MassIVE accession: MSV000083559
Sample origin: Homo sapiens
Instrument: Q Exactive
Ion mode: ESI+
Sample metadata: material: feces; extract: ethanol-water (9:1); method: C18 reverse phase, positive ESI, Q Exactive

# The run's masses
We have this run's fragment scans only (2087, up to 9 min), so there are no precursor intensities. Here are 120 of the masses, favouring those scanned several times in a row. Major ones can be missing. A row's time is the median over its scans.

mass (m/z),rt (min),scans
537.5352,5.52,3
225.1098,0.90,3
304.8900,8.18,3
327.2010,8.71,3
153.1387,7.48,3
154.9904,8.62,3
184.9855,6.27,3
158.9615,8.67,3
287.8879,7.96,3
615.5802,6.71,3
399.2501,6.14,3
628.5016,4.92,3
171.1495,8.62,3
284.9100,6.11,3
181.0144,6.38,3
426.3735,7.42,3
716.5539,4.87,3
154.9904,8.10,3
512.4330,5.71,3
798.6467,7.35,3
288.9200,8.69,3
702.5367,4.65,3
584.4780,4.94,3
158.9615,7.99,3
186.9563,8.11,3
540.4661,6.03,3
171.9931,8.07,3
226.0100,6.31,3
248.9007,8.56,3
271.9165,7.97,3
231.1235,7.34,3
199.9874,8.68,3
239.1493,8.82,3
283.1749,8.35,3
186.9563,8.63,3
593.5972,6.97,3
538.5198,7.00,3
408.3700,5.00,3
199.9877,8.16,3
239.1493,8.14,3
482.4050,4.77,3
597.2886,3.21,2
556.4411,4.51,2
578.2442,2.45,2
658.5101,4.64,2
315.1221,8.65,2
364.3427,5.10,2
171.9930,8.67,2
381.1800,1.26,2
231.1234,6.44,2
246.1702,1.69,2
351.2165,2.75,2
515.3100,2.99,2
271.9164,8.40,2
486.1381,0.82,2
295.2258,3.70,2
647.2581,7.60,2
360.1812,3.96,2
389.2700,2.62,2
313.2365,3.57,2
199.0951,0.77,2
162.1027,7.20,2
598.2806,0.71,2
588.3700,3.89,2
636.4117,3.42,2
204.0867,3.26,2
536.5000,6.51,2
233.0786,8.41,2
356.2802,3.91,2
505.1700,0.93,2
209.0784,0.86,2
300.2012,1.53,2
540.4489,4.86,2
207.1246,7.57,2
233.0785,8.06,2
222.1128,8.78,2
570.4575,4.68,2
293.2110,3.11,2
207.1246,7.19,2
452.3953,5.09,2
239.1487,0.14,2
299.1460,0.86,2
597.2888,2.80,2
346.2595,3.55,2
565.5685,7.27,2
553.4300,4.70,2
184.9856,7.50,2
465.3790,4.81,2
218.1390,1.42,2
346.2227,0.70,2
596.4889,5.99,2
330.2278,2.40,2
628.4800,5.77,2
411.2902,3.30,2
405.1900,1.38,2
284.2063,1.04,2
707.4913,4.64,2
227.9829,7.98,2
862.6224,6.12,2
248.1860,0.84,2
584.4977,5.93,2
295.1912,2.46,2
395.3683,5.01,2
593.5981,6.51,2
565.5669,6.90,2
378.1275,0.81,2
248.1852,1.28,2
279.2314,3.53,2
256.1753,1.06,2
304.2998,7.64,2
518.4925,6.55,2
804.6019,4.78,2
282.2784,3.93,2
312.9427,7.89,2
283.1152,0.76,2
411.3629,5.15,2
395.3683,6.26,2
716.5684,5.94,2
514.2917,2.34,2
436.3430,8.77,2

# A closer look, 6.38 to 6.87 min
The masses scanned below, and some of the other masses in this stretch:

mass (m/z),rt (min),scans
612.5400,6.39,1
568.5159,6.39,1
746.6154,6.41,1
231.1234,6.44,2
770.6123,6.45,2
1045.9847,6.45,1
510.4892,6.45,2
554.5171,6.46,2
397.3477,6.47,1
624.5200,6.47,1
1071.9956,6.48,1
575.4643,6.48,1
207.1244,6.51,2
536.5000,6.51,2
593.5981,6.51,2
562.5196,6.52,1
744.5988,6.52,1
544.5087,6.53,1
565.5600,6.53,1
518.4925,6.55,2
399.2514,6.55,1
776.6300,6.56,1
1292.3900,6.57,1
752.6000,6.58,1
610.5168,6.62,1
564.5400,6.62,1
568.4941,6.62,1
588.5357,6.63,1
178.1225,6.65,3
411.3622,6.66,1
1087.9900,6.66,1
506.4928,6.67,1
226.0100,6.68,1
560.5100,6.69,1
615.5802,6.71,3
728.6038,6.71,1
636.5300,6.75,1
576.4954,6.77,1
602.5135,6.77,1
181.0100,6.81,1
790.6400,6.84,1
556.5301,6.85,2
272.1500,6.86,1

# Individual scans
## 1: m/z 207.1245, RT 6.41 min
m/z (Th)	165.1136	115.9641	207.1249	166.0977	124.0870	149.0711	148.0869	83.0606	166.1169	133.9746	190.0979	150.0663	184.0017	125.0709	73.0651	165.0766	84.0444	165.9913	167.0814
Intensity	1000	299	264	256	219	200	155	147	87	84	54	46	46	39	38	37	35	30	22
The ion is C10H15N4O+. (p = 0.95).
Assigned peaks: 83.0606 C4H7N2+ | 124.0870 C6H10N3+ | 148.0869 C8H10N3+ | 149.0711 C8H9N2O+ | 150.0663 C7H8N3O+ | 165.1136 C8H13N4+ | 166.0977 C8H12N3O+ | 190.0979 C10H12N3O+ | 207.1249 C10H15N4O+ precursor

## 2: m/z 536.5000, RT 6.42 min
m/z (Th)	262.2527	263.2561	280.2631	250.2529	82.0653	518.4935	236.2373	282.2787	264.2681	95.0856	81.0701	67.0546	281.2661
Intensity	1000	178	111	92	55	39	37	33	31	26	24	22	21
C34H66NO3+; most likely C34H65NO3 as [M+H]+. No structure assigned. (p = 0.98). Class: Sphingolipids.
Assigned peaks: 82.0653 C5H8N+ | 250.2529 C17H32N+ | 262.2527 C18H32N+ | 280.2631 C18H34NO+

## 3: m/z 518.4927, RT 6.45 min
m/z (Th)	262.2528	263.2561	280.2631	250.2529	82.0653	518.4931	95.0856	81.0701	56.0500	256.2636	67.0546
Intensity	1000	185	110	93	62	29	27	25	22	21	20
Comes out with scan 2, and the two masses fit one molecule, C34H65NO3, as [M+H]+ there and [M+H-H2O]+ here. The ion is then C34H64NO2+.
Assigned peaks: 82.0653 C5H8N+ | 250.2529 C17H32N+ | 262.2528 C18H32N+ | 280.2631 C18H34NO+ | 518.4931 C34H64NO2+ precursor

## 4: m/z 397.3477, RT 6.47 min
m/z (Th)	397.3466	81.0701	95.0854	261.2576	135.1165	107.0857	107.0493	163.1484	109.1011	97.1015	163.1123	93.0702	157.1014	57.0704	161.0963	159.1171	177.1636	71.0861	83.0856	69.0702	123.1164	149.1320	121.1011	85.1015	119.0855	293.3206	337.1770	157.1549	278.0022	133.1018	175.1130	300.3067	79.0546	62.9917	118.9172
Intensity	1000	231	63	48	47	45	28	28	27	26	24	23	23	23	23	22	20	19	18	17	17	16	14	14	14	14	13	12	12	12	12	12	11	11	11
C28H45O+; most likely C28H44O as [M+H]+. No structure assigned. (p = 0.74). Class: Steroids and steroid derivatives.
Assigned peaks: 57.0704 C4H9+ | 69.0702 C5H9+ | 71.0861 C5H11+ | 79.0546 C6H7+ | 81.0701 C6H9+ | 83.0856 C6H11+ | 85.1015 C6H13+ | 93.0702 C7H9+ | 95.0854 C7H11+ | 97.1015 C7H13+ | 107.0493 C7H7O+ | 107.0857 C8H11+ | 109.1011 C8H13+ | 119.0855 C9H11+ | 123.1164 C9H15+ | 133.1018 C10H13+ | 135.1165 C10H15+ | 149.1320 C11H17+ | 157.1014 C12H13+ | 159.1171 C12H15+ | 161.0963 C11H13O+ | 163.1123 C11H15O+ | 163.1484 C12H19+ | 177.1636 C13H21+ | 261.2576 C19H33+ | 293.3206 C21H41+ | 397.3466 C28H45O+ precursor
Possible structures for C28H44O [M+H]+ (probability): campesta-3,5-dien-7-one, CC(C)C(C)CCC(C)C1CCC2C3C(=O)C=C4C=CCCC4(C)C3CCC12C 0.10 | something else 0.90

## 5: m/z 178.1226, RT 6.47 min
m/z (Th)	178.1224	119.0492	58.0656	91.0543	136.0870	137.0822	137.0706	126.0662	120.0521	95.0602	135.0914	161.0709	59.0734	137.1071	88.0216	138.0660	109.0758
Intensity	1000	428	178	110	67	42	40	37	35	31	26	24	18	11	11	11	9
The ion is C11H16NO+. (p = 1.00).
Assigned peaks: 58.0656 C3H8N+ | 91.0543 C7H7+ | 119.0492 C8H7O+ | 178.1224 C11H16NO+ precursor
Possible structures for C11H16NO [M]+ (probability): (2-formylphenyl)methyl-trimethylazanium, C[N+](C)(C)Cc1ccccc1C=O 0.08 | (3-formylphenyl)methyl-trimethylazanium, C[N+](C)(C)Cc1cccc(C=O)c1 0.05 | something else 0.87

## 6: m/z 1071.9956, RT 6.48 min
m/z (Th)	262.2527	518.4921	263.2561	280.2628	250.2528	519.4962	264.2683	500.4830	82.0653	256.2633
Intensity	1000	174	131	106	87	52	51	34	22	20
Elutes with scan 2, and together they fit one molecule, C34H65NO3, as [M+H]+ there and [2M+H]+ here. Likely the lipid Cer 34:2;O2 (C34H65NO3, [2M+H]+). This ion alone may not settle the call. (p = 0.83).
Assigned peaks: 250.2528 C17H32N+ | 262.2527 C18H32N+ | 264.2683 C18H34N+ | 280.2628 C18H34NO+ | 518.4921 C34H64NO2+

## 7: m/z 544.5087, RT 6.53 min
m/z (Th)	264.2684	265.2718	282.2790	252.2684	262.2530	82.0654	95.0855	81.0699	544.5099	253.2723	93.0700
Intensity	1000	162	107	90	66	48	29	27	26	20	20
ceramide; Cer 18:1;O2/18:2; C36H67NO3; [M+H-H2O]+.
Assigned peaks: 82.0654 C5H8N+ | 252.2684 C17H34N+ | 262.2530 C18H32N+ | 264.2684 C18H34N+ | 282.2790 C18H36NO+ | 544.5099 C36H66NO2+ precursor

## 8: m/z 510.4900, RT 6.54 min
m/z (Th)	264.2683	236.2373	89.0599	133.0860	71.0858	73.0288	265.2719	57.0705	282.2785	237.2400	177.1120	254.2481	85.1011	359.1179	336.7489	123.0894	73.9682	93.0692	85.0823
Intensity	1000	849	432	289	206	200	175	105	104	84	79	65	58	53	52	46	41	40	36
[M+H]+ of Cer 32:1;O2, C32H63NO3 (rule-based lipid annotation).
Assigned peaks: 57.0705 C4H9+ | 71.0858 C5H11+ | 73.0288 C3H5O2+ | 85.1011 C6H13+ | 236.2373 C16H30N+ | 254.2481 C16H32NO+ | 264.2683 C18H34N+ | 282.2785 C18H36NO+

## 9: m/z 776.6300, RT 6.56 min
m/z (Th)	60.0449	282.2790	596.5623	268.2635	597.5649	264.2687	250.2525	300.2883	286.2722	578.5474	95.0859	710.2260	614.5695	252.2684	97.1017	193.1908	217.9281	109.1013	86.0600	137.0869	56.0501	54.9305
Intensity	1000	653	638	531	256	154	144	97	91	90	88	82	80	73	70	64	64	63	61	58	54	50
Low-mass fragments fit 109.1013 C8H13+, 97.1017 C7H13+, 95.0859 C7H11+, 86.0600 C4H8NO+, 60.0449 C2H6NO+, 56.0501 C3H6N+.

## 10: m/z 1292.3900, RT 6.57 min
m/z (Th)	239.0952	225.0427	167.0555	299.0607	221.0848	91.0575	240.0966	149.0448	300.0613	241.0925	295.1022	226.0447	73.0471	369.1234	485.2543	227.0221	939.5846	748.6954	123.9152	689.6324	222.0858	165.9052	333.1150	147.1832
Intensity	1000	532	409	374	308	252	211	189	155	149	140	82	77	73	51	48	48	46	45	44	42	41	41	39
Reads as siloxane background ion. (p = 0.95)

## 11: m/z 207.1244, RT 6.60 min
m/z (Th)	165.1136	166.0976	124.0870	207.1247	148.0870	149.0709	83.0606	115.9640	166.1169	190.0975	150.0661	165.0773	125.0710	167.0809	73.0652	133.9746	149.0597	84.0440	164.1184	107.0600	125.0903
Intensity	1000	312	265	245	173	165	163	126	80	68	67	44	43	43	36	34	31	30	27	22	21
The ion is C10H15N4O+. (p = 0.95).
Assigned peaks: 83.0606 C4H7N2+ | 124.0870 C6H10N3+ | 125.0710 C6H9N2O+ | 148.0870 C8H10N3+ | 149.0709 C8H9N2O+ | 150.0661 C7H8N3O+ | 165.0773 C7H9N4O+ | 165.1136 C8H13N4+ | 166.0976 C8H12N3O+ | 190.0975 C10H12N3O+ | 207.1247 C10H15N4O+ precursor

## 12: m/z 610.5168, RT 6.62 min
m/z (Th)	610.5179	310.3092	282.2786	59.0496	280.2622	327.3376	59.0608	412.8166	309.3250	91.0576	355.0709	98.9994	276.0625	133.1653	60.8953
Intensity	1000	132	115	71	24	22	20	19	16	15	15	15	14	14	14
Lipid Cer 38:4;O2 (C38H69NO3, [M+Na]+); chains and positions are not fixed. This ion alone may not settle the call. (p = 0.92).
Assigned peaks: 59.0496 C3H7O+ | 282.2786 C18H36NO+ | 310.3092 C20H40NO+ | 610.5179 C38H69NNaO3+ precursor

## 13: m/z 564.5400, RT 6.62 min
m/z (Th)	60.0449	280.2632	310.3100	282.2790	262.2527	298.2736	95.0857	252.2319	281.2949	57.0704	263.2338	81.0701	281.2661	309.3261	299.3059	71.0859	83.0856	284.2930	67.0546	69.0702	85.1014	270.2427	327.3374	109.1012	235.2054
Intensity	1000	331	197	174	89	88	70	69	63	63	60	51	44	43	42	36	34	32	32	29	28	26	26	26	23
Low-mass fragments fit 95.0857 C7H11+, 81.0701 C6H9+, 60.0449 C2H6NO+, 57.0704 C4H9+.

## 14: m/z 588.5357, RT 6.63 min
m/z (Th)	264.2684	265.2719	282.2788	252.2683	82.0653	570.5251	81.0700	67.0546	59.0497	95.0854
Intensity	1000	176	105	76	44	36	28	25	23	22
Appears at about the same time as scan 12, and the two masses fit one molecule, C38H69NO3, as [M+Na]+ there and [M+H]+ here. That would make the ion C38H70NO3+.
Assigned peaks: 82.0653 C5H8N+ | 252.2683 C17H34N+ | 264.2684 C18H34N+ | 282.2788 C18H36NO+

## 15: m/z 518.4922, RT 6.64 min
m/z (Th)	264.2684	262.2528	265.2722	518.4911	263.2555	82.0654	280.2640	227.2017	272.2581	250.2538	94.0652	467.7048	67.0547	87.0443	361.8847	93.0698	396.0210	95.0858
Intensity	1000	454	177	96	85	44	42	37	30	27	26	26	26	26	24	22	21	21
This mass peaks at the same time as that of scan 2, and the two masses fit one molecule, C34H65NO3, as [M+H]+ there and [M+H-H2O]+ here. [M+H-H2O]+ of Cer 34:2;O2, C34H65NO3 (rule-based lipid annotation).
Assigned peaks: 82.0654 C5H8N+ | 262.2528 C18H32N+ | 264.2684 C18H34N+ | 280.2640 C18H34NO+ | 518.4911 C34H64NO2+ precursor

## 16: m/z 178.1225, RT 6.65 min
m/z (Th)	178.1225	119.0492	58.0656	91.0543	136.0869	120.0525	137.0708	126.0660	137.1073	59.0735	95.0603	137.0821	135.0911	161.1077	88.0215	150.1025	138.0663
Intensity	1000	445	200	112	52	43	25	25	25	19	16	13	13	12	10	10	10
The ion is C11H16NO+. (p = 1.00).
Assigned peaks: 58.0656 C3H8N+ | 91.0543 C7H7+ | 119.0492 C8H7O+ | 178.1225 C11H16NO+ precursor
Possible structures for C11H16NO [M]+ (probability): (2-formylphenyl)methyl-trimethylazanium, C[N+](C)(C)Cc1ccccc1C=O 0.08 | (3-formylphenyl)methyl-trimethylazanium, C[N+](C)(C)Cc1cccc(C=O)c1 0.05 | something else 0.87

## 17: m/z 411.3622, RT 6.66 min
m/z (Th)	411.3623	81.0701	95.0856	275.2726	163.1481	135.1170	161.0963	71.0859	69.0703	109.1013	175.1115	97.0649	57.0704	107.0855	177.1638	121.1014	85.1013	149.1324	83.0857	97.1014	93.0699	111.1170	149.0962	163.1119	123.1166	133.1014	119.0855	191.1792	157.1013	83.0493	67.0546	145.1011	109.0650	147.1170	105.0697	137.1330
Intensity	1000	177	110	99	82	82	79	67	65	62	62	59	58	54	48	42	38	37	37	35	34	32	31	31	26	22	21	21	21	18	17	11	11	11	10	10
C29H47O+; most likely C29H46O as [M+H]+. No structure assigned. (p = 0.71). Class: Steroids and steroid derivatives.
Assigned peaks: 57.0704 C4H9+ | 67.0546 C5H7+ | 69.0703 C5H9+ | 71.0859 C5H11+ | 81.0701 C6H9+ | 83.0493 C5H7O+ | 83.0857 C6H11+ | 85.1013 C6H13+ | 93.0699 C7H9+ | 95.0856 C7H11+ | 97.0649 C6H9O+ | 97.1014 C7H13+ | 105.0697 C8H9+ | 107.0855 C8H11+ | 109.0650 C7H9O+ | 109.1013 C8H13+ | 111.1170 C8H15+ | 119.0855 C9H11+ | 123.1166 C9H15+ | 133.1014 C10H13+ | 135.1170 C10H15+ | 137.1330 C10H17+ | 145.1011 C11H13+ | 147.1170 C11H15+ | 149.0962 C10H13O+ | 149.1324 C11H17+ | 157.1013 C12H13+ | 161.0963 C11H13O+ | 163.1119 C11H15O+ | 163.1481 C12H19+ | 175.1115 C12H15O+ | 177.1638 C13H21+ | 191.1792 C14H23+ | 275.2726 C20H35+ | 411.3623 C29H47O+ precursor
Possible structures for C29H46O [M+H]+ (probability): Stigmasta-4,6-dien-3-one, CCC(CCC(C)C1CCC2C3C=CC4=CC(=O)CCC4(C)C3CCC12C)C(C)C 0.28 | Stigmasta-3,5-dien-7-one, CCC(CCC(C)C1CCC2C3C(=O)C=C4C=CCCC4(C)C3CCC12C)C(C)C 0.08 | 2,4-Methylene cholesterol, C=C1CC2(C)C(=CCC3C2CCC2(C)C(C(C)CCCC(C)C)CCC32)C(=C)C1O 0.03 | something else 0.61

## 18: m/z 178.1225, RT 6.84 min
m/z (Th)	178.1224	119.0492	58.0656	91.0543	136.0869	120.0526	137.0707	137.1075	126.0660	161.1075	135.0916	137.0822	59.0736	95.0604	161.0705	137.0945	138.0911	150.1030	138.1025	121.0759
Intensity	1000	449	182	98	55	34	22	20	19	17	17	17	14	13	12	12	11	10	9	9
The ion is C11H16NO+. (p = 1.00).
Assigned peaks: 58.0656 C3H8N+ | 91.0543 C7H7+ | 119.0492 C8H7O+ | 178.1224 C11H16NO+ precursor
Possible structures for C11H16NO [M]+ (probability): (2-formylphenyl)methyl-trimethylazanium, C[N+](C)(C)Cc1ccccc1C=O 0.08 | (3-formylphenyl)methyl-trimethylazanium, C[N+](C)(C)Cc1cccc(C=O)c1 0.05 | something else 0.87

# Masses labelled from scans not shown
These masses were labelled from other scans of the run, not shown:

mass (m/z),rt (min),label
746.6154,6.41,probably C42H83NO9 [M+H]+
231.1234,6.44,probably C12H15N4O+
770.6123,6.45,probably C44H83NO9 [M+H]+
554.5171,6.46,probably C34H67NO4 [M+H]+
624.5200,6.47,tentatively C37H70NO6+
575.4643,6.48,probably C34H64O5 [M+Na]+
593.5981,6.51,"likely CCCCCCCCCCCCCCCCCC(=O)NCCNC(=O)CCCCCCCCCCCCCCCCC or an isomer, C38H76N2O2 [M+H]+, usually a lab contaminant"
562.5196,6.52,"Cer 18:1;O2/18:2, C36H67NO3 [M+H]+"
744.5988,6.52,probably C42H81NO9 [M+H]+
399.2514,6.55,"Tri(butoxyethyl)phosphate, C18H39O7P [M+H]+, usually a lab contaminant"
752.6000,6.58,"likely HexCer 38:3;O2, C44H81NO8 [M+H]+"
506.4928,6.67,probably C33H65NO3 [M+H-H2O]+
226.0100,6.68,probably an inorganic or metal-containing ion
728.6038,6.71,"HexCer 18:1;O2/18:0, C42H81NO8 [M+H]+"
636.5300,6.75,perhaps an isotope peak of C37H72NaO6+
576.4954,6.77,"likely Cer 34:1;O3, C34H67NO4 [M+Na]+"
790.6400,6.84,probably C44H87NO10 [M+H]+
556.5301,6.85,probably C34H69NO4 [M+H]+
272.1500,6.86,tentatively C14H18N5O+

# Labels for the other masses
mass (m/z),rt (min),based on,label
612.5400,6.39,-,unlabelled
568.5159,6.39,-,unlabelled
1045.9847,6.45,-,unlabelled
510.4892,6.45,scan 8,"Cer 32:1;O2, C32H63NO3 [M+H]+"
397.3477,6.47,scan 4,probably C28H44O [M+H]+
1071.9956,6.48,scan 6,"likely Cer 34:2;O2, C34H65NO3 [2M+H]+"
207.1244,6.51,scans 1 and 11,C10H15N4O+
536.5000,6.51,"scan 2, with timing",probably [M+H]+ of the molecule that gives 518.4925 (Cer 34:2;O2)
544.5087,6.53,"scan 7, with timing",probably [M+H-H2O]+ of the molecule that gives 562.5196 (Cer 18:1;O2/18:2)
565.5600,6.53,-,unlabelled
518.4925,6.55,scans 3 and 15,"Cer 34:2;O2, C34H65NO3 [M+H-H2O]+"
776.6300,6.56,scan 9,unlabelled
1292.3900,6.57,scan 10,probably a siloxane background ion
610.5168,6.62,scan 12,"likely Cer 38:4;O2, C38H69NO3 [M+Na]+"
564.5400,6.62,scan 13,unlabelled
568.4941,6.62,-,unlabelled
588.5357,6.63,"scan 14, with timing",probably [M+H]+ of the molecule that gives 610.5168 (likely Cer 38:4;O2)
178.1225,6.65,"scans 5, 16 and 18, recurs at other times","C11H16NO+ (perhaps background, or a peak's tail)"
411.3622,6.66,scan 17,probably C29H46O [M+H]+
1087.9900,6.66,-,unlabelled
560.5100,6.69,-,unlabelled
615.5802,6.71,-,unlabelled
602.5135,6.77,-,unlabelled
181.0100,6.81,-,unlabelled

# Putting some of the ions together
- At 6.52 min, 2 masses probably come from one molecule, Cer 18:1;O2/18:2 (C36H67NO3): 562.5196 [M+H]+ and 544.5087 [M+H-H2O]+.
- At 6.55 min, 2 masses probably come from one molecule, Cer 34:2;O2 (C34H65NO3): 518.4925 [M+H-H2O]+ and 536.5000 [M+H]+.
- At 6.62 min, 2 masses probably come from one molecule, likely Cer 38:4;O2 (C38H69NO3): 610.5168 [M+Na]+ and 588.5357 [M+H]+.